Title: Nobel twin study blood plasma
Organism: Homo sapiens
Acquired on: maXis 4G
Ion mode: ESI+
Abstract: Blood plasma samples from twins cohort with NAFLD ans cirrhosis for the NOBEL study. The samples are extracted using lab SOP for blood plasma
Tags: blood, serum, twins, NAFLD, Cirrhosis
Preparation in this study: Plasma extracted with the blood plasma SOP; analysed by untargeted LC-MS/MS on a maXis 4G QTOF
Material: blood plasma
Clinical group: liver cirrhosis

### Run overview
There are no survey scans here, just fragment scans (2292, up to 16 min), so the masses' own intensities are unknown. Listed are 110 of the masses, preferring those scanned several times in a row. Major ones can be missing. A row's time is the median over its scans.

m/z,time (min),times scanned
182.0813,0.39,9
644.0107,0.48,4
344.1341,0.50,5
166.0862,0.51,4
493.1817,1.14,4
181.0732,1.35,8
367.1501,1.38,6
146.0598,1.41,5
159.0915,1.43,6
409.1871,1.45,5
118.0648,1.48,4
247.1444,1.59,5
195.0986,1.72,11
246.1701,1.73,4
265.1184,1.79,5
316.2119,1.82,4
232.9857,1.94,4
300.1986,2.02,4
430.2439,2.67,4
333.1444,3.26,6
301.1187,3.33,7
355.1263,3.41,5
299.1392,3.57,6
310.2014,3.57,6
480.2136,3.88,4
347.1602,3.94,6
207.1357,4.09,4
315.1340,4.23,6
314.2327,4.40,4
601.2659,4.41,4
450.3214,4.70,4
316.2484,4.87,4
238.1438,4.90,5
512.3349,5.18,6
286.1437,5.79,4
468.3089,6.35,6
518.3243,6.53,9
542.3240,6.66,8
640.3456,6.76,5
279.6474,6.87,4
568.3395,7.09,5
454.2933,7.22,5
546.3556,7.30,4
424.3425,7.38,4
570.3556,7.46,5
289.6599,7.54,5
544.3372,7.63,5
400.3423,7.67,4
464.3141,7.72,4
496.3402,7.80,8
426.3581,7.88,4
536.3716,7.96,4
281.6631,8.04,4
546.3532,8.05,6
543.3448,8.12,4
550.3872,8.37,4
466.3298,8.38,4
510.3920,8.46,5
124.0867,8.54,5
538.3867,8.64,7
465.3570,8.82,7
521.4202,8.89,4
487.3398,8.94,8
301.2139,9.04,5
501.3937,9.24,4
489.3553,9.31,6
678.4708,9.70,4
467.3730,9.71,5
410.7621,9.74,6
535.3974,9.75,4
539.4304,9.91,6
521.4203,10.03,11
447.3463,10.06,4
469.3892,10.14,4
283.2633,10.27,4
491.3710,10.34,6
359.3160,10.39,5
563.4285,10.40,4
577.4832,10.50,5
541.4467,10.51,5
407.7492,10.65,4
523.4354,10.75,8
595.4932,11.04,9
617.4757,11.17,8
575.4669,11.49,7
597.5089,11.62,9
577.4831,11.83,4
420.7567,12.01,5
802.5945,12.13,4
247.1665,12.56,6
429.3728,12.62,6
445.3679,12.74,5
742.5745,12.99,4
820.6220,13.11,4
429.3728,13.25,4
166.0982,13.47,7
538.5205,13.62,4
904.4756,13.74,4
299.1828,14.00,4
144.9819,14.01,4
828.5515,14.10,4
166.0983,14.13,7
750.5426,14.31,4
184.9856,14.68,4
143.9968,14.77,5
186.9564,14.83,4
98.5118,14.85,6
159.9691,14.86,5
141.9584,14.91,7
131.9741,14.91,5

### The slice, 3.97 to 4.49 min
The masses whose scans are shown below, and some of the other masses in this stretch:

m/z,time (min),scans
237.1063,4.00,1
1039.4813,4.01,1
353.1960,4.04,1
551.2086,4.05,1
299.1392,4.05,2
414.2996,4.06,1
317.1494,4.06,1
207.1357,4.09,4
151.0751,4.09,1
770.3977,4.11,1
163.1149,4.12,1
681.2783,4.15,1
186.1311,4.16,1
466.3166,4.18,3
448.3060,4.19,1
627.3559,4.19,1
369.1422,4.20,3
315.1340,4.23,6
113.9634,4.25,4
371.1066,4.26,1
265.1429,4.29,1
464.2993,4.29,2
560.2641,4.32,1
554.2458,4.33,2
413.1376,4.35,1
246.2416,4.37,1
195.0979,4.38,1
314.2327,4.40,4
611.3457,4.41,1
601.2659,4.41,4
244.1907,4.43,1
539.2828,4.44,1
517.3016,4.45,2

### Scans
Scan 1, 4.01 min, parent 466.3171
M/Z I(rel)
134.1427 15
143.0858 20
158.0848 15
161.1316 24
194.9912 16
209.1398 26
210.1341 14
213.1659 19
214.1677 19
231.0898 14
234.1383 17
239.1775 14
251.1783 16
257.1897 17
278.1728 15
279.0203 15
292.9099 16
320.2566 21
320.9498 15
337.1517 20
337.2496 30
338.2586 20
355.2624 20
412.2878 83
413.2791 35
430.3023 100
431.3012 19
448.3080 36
Composition C26H44NO6+; not identified further.

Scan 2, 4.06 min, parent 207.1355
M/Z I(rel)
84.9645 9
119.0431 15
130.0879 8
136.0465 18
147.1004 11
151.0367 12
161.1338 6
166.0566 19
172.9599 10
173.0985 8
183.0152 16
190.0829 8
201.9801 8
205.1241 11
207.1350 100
Tentative composition C11H20NaO2+. Another ion of the same compound would help confirm this.

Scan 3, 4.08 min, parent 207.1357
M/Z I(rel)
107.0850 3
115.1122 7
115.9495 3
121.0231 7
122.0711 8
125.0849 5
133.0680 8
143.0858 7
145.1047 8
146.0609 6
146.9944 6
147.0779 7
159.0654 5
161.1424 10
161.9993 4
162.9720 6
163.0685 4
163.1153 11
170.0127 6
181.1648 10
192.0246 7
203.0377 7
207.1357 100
Tentative composition C11H20NaO2+. Another ion of the same compound would help confirm this.

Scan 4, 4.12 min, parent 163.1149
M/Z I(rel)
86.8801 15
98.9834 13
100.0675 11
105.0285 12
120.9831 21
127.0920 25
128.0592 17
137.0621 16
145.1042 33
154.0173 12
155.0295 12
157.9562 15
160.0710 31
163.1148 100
Tentative composition C8H19OS+. A better scan would help confirm this.

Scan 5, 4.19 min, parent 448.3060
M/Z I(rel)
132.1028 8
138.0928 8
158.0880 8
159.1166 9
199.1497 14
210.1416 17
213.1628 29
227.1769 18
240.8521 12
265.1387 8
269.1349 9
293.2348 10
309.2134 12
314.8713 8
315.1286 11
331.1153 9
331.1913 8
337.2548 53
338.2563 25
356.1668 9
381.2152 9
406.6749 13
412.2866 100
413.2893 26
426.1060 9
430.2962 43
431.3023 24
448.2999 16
Ion C26H42NO5+, likely [M+H]+ of C26H41NO5; structure open.

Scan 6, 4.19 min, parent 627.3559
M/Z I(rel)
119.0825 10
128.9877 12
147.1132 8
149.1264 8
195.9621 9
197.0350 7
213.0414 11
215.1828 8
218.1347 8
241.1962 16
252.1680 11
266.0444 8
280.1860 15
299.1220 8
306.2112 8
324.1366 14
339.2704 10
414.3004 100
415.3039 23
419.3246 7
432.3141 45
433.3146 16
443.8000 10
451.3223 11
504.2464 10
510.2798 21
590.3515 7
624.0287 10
Losses from the precursor: C6H8O6 to 451.3223. Small ions: 147.1132 C6H15N2O2+.

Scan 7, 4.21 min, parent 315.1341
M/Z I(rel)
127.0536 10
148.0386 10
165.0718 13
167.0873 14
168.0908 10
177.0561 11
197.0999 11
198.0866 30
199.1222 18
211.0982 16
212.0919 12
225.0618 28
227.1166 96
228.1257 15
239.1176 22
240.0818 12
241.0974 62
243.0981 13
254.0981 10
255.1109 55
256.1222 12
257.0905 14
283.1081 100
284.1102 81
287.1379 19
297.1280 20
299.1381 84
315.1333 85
Ion C17H19N2O4+, likely [M+H]+ of C17H18N2O4; structure open.

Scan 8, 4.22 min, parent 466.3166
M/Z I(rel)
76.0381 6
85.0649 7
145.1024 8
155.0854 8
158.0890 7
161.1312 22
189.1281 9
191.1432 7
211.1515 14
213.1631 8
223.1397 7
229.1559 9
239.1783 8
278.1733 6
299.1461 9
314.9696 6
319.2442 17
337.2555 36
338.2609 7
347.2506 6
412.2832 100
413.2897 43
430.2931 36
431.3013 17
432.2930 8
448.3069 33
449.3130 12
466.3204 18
glycocholic acid, CC(CCC(=O)NCC(=O)O)C1CCC2C3C(O)CC4CC(O)CCC4(C)C3CC(O)C12C or a close isomer (C26H43NO6, [M+H]+). Confidence 0.93. Likely class: Steroids and steroid derivatives.
Candidates for C26H43NO6 [M+H]+, with the chance of each: glycocholic acid, CC(CCC(=O)NCC(=O)O)C1CCC2C3C(O)CC4CC(O)CCC4(C)C3CC(O)C12C: 33%; CC(CCC(=O)NCC(=O)O)C1CCC2C3(O)CCC4CC(O)CCC4(C)C3CC(O)C12C: 4%; other: 63%
Peaks: m/z 85.0649 C5H9O+; m/z 155.0854 C12H11+; m/z 189.1281 C13H17O+; m/z 191.1432 C13H19O+; m/z 213.1631 C16H21+; m/z 239.1783 C18H23+; m/z 412.2832 C26H38NO3+; m/z 413.2897 C23H41O6+; m/z 430.2931 C26H40NO4+; m/z 431.3013 C26H41NO4+•; m/z 448.3069 C26H42NO5+; m/z 466.3204 C26H44NO6+ precursor

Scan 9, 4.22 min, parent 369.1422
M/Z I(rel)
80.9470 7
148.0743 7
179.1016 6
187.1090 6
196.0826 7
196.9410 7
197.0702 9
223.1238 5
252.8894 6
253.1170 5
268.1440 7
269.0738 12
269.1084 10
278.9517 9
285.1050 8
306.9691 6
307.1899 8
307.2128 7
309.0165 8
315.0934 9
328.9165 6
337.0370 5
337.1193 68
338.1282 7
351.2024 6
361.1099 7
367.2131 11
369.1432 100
Tentative composition C18H22N2NaO5+. Another ion of the same compound would help confirm this.

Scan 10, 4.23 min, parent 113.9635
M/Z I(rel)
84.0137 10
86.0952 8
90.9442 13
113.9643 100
Reads as iron adduct ion (FeC2H4NO+). A better scan would help confirm this. Confidence 0.94.

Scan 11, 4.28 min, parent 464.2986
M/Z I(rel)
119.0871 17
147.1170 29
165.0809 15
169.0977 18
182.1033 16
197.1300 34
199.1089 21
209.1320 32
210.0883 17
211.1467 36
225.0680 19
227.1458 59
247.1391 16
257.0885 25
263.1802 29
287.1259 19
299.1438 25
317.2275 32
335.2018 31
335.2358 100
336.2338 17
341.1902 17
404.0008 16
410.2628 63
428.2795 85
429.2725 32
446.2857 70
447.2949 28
Tentative composition C24H43NNaO6+.

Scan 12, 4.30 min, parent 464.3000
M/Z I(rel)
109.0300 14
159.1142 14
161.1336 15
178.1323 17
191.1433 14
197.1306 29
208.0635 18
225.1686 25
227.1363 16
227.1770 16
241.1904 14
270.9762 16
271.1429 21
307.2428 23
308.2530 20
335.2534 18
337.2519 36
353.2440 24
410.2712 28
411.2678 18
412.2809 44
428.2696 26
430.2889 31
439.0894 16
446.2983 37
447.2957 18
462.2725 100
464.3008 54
Tentative composition C26H42NO6+. A better scan would help confirm this. Much of the strong signal is not assigned to this ion.

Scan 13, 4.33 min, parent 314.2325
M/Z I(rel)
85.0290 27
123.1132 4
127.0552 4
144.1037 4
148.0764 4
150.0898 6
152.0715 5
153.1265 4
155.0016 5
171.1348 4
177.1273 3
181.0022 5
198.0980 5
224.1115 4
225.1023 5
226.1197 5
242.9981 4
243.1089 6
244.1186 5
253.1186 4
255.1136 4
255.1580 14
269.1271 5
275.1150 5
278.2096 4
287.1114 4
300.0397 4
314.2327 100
Composition C17H32NO4+; not identified further.

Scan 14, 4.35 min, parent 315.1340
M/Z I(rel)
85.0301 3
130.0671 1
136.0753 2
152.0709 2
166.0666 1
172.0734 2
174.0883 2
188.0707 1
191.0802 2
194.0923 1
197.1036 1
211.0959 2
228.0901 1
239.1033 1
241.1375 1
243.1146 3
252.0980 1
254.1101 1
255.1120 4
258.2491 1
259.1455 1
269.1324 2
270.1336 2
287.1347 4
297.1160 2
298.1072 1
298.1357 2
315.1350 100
Ion C17H19N2O4+, likely [M+H]+ of C17H18N2O4; structure open.

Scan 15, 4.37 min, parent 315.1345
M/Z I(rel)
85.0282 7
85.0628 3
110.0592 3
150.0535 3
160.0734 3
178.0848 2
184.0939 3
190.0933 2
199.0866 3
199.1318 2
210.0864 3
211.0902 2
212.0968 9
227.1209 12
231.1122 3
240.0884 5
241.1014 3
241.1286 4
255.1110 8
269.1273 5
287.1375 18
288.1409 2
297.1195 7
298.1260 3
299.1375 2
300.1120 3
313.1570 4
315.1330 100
Ion C17H19N2O4+, likely [M+H]+ of C17H18N2O4; structure open.

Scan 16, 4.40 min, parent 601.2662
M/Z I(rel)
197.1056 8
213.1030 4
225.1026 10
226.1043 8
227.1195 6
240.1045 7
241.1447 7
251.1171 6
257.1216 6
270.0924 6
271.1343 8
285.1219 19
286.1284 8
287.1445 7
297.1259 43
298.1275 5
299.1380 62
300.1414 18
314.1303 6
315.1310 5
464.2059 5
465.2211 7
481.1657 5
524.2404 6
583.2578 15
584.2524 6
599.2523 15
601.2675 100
Ion C33H37N4O7+, likely [M+H]+ of C33H36N4O7; structure open. Confidence 0.75. Likely class: Tetrapyrroles and derivatives.
Candidates for C33H36N4O7 [M+H]+, with the chance of each: C=CC1=C(C)C(=Cc2[nH]c(CC3=C(CCC(=O)O)C4(C)OC5(C=C4N3)NC(=O)C(C)=C5C=C)c(CCC(=O)O)c2C)NC1=O: 18%; C=CC1=C(C)C(=O)NC1=Cc1[nH]c(CC2=C(CCC(=O)O)C3(C)OC4(C=C3N2)NC(=O)C(C=C)=C4C)c(CCC(=O)O)c1C: 17%; C=CC1=C(C)C(=Cc2[nH]c(Cc3[nH]c(C=C4NC(=O)C(C)=C4C=C)c(C)c3CCC(=O)O)c(CCC(=O)O)c2C)N(O)C1=O: 8%; C=CC1=C(C)C(=Cc2[nH]c(Cc3[nH]c(C=C4NC(=O)C(C)=C4C=C)c(C)c3CCC(=O)O)c(CCC(=O)O)c2C)[NH+]([O-])C1=O: 4%; other: 53%
Peaks: m/z 213.1030 C13H13N2O+; m/z 225.1026 C14H13N2O+; m/z 241.1447 C14H17N4+; m/z 251.1171 C16H15N2O+; m/z 271.1343 C20H17N+•; m/z 285.1219 C16H17N2O3+; m/z 286.1284 C13H20NO6+; m/z 299.1380 C17H19N2O3+; m/z 464.2059 C27H30NO6+; m/z 481.1657 C30H25O6+; m/z 524.2404 C28H34N3O7+; m/z 601.2675 C33H37N4O7+ precursor

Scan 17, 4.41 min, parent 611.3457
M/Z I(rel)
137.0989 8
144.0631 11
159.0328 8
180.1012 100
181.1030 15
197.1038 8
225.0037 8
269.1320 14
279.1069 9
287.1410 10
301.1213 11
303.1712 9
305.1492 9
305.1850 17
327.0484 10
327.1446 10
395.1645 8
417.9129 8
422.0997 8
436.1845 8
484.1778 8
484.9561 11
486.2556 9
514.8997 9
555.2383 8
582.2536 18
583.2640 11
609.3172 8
Tentative composition C33H47N4O7+. This spectrum alone may not be enough to confirm it. Confidence 0.62.
Peaks: m/z 180.1012 C10H14NO2+; m/z 197.1038 C8H13N4O2+; m/z 225.0037 C9H5O7+; m/z 269.1320 C21H17+; m/z 287.1410 C19H17N3+•; m/z 301.1213 C21H17O2+; m/z 305.1492 C16H21N2O4+; m/z 305.1850 C17H25N2O3+; m/z 436.1845 C24H26N3O5+

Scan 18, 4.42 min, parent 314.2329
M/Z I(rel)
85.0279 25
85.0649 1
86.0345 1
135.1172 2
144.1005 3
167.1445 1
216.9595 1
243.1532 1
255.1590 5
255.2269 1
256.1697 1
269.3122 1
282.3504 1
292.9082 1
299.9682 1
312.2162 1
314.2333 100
acylcarnitine; CAR 10:1; C17H31NO4; [M+H]+.
Peaks: m/z 85.0279 C4H5O2+; m/z 135.1172 C10H15+; m/z 255.1590 C14H23O4+; m/z 314.2333 C17H32NO4+ precursor

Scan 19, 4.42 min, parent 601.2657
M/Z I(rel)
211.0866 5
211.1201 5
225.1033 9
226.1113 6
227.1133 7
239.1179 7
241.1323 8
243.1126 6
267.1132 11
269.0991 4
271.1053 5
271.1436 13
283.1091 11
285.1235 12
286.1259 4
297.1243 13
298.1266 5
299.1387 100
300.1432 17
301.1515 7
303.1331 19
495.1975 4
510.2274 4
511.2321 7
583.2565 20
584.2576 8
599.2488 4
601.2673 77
Tentative composition C33H37N4O7+. A better scan would help confirm this. Confidence 0.81.
Peaks: m/z 211.0866 C13H11N2O+; m/z 227.1133 C9H15N4O3+; m/z 239.1179 C15H15N2O+; m/z 241.1323 C15H17N2O+; m/z 243.1126 C14H15N2O2+; m/z 267.1132 C16H15N2O2+; m/z 271.1436 C16H19N2O2+; m/z 283.1091 C19H13N3+•; m/z 285.1235 C16H17N2O3+; m/z 299.1387 C17H19N2O3+; m/z 303.1331 C16H19N2O4+; m/z 510.2274 C32H32NO5+; m/z 511.2321 C30H31N4O4+; m/z 583.2565 C33H35N4O6+; m/z 601.2673 C33H37N4O7+ precursor

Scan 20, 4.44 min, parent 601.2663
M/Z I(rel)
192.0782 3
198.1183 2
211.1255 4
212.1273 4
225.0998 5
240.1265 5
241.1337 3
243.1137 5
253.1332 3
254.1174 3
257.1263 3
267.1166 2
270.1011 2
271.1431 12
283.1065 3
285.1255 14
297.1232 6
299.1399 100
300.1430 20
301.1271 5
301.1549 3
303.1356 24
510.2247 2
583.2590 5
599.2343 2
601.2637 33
Ion C33H37N4O7+, likely [M+H]+ of C33H36N4O7; structure open.

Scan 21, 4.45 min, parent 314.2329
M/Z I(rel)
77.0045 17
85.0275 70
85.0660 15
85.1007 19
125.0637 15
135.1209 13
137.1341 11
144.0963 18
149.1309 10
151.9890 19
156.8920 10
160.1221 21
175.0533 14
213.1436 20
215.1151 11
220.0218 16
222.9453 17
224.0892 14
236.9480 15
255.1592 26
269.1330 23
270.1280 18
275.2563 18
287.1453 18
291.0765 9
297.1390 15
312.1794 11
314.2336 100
Tentative composition C17H32NO4+. Much of the strong signal is not assigned to this ion.

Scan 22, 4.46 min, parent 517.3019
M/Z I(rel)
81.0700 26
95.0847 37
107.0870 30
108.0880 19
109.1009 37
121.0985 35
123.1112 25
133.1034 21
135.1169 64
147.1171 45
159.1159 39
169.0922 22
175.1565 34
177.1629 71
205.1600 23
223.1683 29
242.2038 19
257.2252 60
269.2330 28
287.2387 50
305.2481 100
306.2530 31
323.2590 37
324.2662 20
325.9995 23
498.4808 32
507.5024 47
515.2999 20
Tentative composition C26H45O10+.

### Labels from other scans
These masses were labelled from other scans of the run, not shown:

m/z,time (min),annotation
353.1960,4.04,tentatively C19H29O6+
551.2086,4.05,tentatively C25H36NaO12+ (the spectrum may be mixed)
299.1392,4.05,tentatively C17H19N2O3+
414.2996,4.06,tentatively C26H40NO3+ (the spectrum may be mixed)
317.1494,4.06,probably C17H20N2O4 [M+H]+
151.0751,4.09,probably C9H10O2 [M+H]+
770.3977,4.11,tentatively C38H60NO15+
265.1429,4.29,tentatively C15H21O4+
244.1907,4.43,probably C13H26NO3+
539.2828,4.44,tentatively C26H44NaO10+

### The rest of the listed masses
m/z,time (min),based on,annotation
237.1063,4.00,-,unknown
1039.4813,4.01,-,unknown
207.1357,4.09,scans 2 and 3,tentatively C11H20NaO2+
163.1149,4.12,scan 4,tentatively C8H19OS+
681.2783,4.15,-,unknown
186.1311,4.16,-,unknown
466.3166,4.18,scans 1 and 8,"glycocholic acid or an isomer, C26H43NO6 [M+H]+"
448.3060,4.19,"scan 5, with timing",probably [M+H-H2O]+ of the molecule that gives 466.3166 (glycocholic acid or an isomer)
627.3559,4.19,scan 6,unknown
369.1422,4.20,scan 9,tentatively C18H22N2NaO5+
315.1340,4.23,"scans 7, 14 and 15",probably C17H18N2O4 [M+H]+
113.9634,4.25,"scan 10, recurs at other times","probably an iron adduct ion (perhaps background, or a peak's tail)"
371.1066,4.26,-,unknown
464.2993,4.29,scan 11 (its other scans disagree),tentatively C24H43NNaO6+
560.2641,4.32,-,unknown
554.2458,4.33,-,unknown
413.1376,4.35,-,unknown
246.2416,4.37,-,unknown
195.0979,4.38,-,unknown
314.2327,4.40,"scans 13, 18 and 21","CAR 10:1, C17H31NO4 [M+H]+"
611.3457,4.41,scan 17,tentatively C33H47N4O7+
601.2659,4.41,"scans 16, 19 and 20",probably C33H36N4O7 [M+H]+
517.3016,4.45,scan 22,tentatively C26H45O10+

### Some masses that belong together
- At 4.18 min, 2 masses probably come from one molecule, glycocholic acid or an isomer (C26H43NO6): 466.3166 [M+H]+ and 448.3060 [M+H-H2O]+.